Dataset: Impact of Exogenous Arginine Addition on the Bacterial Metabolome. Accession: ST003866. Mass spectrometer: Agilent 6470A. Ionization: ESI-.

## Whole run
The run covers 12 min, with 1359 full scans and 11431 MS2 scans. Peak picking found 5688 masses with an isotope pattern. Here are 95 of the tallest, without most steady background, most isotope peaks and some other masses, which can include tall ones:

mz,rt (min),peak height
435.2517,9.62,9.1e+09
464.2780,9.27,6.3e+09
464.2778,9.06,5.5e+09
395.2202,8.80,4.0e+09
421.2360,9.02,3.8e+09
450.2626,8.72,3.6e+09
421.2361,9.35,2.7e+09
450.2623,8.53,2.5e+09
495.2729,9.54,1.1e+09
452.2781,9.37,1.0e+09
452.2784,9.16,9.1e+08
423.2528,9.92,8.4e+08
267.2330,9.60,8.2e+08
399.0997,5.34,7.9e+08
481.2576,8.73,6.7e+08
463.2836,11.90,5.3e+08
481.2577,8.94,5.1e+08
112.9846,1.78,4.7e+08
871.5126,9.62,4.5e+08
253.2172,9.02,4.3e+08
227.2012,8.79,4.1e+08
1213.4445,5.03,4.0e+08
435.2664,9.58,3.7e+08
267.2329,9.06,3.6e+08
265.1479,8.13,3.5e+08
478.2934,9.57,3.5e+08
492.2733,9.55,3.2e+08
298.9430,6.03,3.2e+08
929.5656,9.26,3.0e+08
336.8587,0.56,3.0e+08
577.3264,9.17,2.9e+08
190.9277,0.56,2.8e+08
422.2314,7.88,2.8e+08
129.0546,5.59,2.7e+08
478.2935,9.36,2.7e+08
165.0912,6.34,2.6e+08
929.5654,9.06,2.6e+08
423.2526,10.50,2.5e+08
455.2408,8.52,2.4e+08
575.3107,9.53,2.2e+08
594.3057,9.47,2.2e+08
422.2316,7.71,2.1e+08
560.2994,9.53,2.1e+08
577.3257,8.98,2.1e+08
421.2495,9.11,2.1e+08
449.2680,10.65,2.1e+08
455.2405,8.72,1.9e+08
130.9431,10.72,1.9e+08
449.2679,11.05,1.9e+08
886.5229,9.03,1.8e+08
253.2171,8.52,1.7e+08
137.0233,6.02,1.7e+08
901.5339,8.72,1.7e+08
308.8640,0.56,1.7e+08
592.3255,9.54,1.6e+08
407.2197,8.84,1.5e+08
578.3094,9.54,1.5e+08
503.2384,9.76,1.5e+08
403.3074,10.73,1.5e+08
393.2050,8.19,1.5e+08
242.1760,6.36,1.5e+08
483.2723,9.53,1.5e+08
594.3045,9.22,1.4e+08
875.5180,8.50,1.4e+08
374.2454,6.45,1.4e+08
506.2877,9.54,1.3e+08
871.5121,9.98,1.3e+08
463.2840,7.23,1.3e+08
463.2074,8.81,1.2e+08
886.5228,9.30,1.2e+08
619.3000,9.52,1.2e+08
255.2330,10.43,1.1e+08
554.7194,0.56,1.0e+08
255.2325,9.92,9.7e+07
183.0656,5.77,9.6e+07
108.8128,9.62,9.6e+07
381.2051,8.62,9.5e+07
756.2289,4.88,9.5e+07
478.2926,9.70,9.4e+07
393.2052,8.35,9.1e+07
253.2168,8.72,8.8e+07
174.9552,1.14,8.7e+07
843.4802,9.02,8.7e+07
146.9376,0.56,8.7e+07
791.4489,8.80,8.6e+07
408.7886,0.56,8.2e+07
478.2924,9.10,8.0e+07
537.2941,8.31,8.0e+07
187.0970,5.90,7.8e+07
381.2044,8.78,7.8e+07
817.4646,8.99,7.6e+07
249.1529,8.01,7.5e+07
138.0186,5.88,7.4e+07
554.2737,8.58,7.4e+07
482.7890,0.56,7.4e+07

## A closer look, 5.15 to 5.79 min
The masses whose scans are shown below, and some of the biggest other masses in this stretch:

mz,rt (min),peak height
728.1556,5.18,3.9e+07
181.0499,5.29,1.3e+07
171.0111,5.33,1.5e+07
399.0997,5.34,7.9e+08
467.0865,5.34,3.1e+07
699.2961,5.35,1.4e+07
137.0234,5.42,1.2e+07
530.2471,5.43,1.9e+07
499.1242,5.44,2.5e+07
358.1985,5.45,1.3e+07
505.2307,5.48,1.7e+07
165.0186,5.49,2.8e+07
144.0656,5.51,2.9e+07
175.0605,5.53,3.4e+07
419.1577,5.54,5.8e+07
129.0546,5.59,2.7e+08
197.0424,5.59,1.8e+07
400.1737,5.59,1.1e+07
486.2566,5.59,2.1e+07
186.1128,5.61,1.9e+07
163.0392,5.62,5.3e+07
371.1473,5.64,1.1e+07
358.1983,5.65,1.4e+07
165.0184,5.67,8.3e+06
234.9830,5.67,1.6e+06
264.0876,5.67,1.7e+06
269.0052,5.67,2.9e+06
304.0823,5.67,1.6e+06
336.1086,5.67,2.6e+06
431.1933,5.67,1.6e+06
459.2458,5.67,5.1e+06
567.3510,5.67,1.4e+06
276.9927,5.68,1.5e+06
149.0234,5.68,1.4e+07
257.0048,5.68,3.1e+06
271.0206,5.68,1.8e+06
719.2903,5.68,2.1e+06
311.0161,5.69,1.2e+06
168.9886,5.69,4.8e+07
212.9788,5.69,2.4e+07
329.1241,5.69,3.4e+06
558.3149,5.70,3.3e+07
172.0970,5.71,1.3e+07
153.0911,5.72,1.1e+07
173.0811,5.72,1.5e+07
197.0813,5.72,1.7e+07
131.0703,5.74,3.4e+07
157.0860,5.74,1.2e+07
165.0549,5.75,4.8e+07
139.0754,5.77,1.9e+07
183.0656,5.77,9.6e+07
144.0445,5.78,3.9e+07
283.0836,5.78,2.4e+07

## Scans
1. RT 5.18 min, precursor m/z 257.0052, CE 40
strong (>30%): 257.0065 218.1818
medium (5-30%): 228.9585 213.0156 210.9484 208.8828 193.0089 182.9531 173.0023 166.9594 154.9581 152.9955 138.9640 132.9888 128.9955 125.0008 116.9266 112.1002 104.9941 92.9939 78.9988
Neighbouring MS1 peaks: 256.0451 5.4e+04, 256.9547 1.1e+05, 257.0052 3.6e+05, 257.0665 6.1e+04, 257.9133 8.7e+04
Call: Tentative composition C6H4F7O3-. A better scan would help confirm this. Much of the strong signal is not assigned to this ion.

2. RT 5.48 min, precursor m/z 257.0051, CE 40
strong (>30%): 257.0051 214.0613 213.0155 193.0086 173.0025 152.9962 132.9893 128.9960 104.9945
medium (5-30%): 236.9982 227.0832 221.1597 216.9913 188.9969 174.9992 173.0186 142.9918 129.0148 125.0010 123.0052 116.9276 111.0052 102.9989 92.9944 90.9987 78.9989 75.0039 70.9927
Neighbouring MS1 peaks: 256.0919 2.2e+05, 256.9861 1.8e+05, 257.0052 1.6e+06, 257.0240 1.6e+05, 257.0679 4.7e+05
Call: Losses from the precursor: HF to 236.9982. Assigned ions: 213.0155 C5H4F7O-, 193.0086 C5H3F6O-, 173.0025 C5H2F5O-, 132.9893 C5F3O-, 104.9945 C4F3-, 102.9989 C4HF2O-. Tentative composition C6H4F7O3-. Estimated probability 0.84.

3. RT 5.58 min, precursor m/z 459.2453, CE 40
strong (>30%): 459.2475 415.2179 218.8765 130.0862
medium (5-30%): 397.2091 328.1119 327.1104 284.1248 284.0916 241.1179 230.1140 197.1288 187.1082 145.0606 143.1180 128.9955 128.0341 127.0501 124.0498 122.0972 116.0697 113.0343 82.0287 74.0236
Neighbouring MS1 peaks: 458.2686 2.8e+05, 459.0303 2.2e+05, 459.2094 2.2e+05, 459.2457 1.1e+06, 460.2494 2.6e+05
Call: Formula: undetermined. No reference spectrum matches.

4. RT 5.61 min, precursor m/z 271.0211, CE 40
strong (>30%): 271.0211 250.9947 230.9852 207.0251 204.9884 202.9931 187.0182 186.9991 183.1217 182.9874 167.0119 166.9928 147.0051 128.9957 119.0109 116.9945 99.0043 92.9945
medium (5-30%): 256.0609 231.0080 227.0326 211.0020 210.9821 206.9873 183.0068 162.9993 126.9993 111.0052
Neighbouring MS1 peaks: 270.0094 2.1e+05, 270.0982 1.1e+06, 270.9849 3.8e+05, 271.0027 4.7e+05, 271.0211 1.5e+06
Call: Tentative composition C7H6F7O3-. This ion alone may not settle the call. Estimated probability 0.89.

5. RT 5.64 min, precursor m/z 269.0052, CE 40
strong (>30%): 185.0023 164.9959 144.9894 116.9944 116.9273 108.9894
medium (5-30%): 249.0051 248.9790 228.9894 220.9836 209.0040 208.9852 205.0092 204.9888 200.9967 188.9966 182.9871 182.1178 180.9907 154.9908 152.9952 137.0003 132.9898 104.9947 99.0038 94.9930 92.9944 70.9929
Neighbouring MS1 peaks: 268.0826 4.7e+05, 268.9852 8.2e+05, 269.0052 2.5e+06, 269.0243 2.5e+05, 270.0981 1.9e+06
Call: The ion is C7H4F7O3-. Estimated probability 0.90.

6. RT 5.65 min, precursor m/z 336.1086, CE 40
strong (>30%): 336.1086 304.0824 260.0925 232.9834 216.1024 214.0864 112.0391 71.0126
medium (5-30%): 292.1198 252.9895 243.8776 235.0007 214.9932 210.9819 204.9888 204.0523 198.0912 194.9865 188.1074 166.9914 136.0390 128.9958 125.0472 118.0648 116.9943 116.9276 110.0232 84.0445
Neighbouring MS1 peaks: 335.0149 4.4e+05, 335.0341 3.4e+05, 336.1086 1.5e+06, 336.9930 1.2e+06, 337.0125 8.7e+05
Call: Tentative composition C16H18NO7-. Estimated probability 0.80.

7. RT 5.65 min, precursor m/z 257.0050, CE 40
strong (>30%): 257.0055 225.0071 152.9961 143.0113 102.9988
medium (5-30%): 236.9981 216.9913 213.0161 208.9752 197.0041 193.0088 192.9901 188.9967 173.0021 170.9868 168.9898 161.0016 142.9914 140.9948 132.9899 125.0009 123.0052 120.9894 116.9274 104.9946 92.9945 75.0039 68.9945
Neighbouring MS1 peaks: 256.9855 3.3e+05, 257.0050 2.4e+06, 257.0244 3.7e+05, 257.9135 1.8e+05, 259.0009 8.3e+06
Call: Losses from the precursor: HF to 236.9981. Tentative composition C6H4F7O3-. A better scan would help confirm this. Estimated probability 0.82.

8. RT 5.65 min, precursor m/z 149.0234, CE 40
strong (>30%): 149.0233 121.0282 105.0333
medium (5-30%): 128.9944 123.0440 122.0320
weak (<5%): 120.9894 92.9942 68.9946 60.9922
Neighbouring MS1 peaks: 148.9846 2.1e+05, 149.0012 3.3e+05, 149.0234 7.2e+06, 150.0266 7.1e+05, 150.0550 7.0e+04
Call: Fragments: 121.0282 C7H5O2-, 105.0333 C7H5O-. The ion is C8H5O3-. Estimated probability 0.92.

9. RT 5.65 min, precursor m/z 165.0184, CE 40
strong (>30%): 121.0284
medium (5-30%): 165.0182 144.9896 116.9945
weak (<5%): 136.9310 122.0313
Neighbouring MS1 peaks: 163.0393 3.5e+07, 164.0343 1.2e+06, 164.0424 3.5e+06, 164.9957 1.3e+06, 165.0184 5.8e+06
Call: Likely formula C8H6O4 ([M-H]-, ion C8H5O4-). Estimated probability 0.91.
Chance of each structure for C8H6O4 [M-H]-: Terephthalic acid, O=C(O)c1ccc(C(=O)O)cc1, p=0.28; something else, p=0.72

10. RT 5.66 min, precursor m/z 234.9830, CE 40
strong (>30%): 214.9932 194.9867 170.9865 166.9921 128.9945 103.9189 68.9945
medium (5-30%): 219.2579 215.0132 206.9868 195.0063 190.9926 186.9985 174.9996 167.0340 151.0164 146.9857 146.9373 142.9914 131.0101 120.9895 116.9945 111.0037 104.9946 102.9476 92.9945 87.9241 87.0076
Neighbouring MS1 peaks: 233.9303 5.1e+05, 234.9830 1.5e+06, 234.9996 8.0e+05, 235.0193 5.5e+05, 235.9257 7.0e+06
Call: Formula: undetermined. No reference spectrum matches. The spectrum may be mixed.

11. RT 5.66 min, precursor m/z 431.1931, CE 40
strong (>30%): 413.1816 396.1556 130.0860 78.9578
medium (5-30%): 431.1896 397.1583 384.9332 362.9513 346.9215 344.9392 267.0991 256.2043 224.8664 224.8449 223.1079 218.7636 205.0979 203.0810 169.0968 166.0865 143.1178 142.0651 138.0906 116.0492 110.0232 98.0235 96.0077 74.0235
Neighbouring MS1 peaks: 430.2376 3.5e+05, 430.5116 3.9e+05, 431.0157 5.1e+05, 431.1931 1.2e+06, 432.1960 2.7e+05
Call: Losses from the precursor: H2O to 413.1816, H2O + NH3 to 396.1556. Likely formula C21H28N4O6 ([M-H]-, ion C21H27N4O6-). Estimated probability 0.82. The spectrum may be mixed.

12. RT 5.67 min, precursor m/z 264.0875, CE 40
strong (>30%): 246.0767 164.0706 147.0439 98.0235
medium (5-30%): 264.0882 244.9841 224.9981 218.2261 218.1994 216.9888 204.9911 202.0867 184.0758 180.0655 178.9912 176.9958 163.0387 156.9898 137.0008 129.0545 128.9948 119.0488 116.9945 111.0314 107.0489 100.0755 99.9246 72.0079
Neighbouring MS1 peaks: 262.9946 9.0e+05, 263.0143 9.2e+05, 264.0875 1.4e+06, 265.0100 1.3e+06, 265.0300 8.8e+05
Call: Losses from the precursor: H2O to 246.0767. Tentatively N-succinyl-phenylalanine, O=C(O)CCC(=O)NC(Cc1ccccc1)C(=O)O or a related isomer (C13H15NO5, [M-H]-). Estimated probability 0.52.
Chance of each structure for C13H15NO5 [M-H]-: N-succinyl-phenylalanine, O=C(O)CCC(=O)NC(Cc1ccccc1)C(=O)O, p=0.29; something else, p=0.71

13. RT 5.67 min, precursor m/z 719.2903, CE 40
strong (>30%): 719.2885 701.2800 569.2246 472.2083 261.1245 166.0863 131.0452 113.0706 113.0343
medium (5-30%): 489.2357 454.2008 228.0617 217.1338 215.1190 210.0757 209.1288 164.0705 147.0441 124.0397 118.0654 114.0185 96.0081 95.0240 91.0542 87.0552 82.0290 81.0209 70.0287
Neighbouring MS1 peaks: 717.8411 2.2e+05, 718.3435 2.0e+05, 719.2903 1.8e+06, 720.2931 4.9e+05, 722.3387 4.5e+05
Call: Formula: undetermined. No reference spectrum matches.

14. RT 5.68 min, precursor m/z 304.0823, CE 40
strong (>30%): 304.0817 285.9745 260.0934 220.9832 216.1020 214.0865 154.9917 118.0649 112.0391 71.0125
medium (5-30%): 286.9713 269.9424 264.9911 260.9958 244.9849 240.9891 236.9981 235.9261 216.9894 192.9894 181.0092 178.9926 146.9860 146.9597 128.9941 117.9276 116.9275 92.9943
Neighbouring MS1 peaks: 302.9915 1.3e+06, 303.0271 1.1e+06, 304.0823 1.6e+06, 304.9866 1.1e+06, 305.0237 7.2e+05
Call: Comes out with scan 6, which has this ion among its fragments, so it may be a piece formed before the scan. Going by this scan only: Tentative composition C15H14NO6-. Much of the strong signal is not assigned to this ion.

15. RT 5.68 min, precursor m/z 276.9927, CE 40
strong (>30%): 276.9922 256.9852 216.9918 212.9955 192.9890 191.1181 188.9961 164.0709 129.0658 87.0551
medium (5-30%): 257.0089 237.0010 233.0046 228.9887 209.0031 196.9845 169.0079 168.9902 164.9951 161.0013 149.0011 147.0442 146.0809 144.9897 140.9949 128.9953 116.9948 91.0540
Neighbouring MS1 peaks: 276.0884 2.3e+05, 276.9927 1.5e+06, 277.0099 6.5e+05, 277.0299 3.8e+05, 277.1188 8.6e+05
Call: Losses from the precursor: HF to 256.9852. Tentative composition C8H3F6O4-. This ion alone may not settle the call. The spectrum may be mixed.

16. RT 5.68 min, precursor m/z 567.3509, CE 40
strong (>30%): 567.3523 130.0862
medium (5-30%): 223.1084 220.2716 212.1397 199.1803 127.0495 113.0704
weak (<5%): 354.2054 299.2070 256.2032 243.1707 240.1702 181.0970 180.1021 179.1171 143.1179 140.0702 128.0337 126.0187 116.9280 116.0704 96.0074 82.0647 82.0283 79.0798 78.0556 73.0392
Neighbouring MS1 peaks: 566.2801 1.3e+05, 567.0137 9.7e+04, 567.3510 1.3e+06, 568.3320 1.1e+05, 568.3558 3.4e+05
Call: Formula: undetermined. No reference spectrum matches.

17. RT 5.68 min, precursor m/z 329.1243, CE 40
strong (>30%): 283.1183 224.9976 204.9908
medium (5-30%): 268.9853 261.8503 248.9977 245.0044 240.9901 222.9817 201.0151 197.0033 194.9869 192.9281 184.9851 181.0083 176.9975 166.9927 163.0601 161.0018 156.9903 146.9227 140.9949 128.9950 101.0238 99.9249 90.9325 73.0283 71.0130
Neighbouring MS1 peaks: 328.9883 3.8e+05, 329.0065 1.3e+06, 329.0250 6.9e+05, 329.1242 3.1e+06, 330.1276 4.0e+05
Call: Losses from the precursor: CH2O2 to 283.1183. Assigned product ions: 283.1183 C14H19O6-, 163.0601 C6H11O5-, 101.0238 C4H5O3-, 73.0283 C3H5O2-. The ion is C15H21O8-. Much of the strong signal is not assigned to this ion. The spectrum may be mixed.

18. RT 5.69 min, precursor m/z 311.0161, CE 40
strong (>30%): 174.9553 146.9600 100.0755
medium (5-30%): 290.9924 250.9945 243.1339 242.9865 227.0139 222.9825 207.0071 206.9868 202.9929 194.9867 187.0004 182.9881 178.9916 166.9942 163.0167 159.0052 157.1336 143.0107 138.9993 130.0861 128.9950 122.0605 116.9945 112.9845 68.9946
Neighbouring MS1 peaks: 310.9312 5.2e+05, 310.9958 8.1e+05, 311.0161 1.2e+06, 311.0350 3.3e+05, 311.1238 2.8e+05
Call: Tentative composition C9H6F7O4-. This ion alone may not settle the call. Estimated probability 0.63. The spectrum may be mixed.

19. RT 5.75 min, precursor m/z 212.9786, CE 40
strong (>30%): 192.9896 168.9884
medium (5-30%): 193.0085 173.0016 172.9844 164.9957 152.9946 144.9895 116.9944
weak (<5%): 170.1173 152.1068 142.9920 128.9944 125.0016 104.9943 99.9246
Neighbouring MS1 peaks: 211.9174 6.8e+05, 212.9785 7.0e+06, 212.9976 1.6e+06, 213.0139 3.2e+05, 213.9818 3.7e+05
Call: Losses from the precursor: CO2 to 168.9884. Tentatively PFBA, O=C(O)C(F)(F)C(F)(F)C(F)(F)F (C4HF7O2, [M-H]-). The call may need more than this one scan. Estimated probability 0.65.
Chance of each structure for C4HF7O2 [M-H]-: PFBA, O=C(O)C(F)(F)C(F)(F)C(F)(F)F, p=0.65; something else, p=0.35

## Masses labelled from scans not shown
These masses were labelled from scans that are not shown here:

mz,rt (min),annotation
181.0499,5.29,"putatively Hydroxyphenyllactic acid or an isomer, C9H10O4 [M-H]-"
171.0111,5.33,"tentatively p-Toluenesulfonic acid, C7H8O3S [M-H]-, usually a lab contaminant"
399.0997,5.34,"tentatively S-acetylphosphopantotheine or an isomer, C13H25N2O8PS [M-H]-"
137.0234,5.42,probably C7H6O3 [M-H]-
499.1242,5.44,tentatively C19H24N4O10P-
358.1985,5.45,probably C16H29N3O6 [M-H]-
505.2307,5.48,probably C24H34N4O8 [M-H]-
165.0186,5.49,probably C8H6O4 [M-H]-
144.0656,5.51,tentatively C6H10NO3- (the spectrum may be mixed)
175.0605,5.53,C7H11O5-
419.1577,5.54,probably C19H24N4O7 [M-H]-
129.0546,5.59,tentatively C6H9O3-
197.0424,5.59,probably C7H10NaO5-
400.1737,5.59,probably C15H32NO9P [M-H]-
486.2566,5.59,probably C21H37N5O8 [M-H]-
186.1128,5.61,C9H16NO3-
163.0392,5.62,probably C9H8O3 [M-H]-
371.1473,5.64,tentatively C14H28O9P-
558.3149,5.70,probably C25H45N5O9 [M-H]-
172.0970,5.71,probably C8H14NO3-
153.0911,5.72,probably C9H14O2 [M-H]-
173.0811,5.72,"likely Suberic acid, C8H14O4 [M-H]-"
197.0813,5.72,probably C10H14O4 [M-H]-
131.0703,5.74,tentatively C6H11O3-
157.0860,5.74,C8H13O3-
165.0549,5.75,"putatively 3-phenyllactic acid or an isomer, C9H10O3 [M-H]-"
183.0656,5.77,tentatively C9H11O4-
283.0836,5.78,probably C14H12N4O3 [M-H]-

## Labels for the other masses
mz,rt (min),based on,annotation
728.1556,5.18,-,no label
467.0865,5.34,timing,probably [M-H+HCOONa]- of the molecule that gives 399.0997 (tentatively S-acetylphosphopantotheine or an isomer)
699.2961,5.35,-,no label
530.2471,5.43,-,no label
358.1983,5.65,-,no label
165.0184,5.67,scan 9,probably C8H6O4 [M-H]-
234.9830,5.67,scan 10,no label
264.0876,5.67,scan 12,"tentatively N-succinyl-phenylalanine or an isomer, C13H15NO5 [M-H]-"
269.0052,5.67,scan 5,C7H4F7O3-
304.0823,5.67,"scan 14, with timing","C15H14NO6-, probably an in-source fragment of the molecule that gives 336.1086 (tentatively C16H18NO7-)"
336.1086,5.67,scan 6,tentatively C16H18NO7-
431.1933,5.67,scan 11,probably C21H28N4O6 [M-H]- (the spectrum may be mixed)
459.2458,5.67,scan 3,no label
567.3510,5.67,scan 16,no label
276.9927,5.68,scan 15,tentatively C8H3F6O4- (the spectrum may be mixed)
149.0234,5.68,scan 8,C8H5O3-
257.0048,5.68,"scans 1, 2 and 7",tentatively C6H4F7O3- (the spectrum may be mixed)
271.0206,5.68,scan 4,tentatively C7H6F7O3-
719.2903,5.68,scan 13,no label
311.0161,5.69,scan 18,tentatively C9H6F7O4- (the spectrum may be mixed)
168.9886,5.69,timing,"probably an in-source fragment of the molecule that gives 212.9788 (tentatively PFBA), usually a lab contaminant"
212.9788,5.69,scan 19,"tentatively PFBA, C4HF7O2 [M-H]-, usually a lab contaminant"
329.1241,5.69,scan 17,probably C15H21O8- (the spectrum may be mixed)
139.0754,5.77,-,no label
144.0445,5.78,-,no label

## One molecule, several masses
- At 5.34 min, 2 masses probably come from one molecule, tentatively S-acetylphosphopantotheine or an isomer (C13H25N2O8PS): 399.0997 [M-H]- and 467.0865 [M-H+HCOONa]-.
- At 5.69 min, 2 masses probably come from one molecule, tentatively PFBA (C4HF7O2), usually a lab contaminant: 212.9788 [M-H]- and 168.9886 fragment.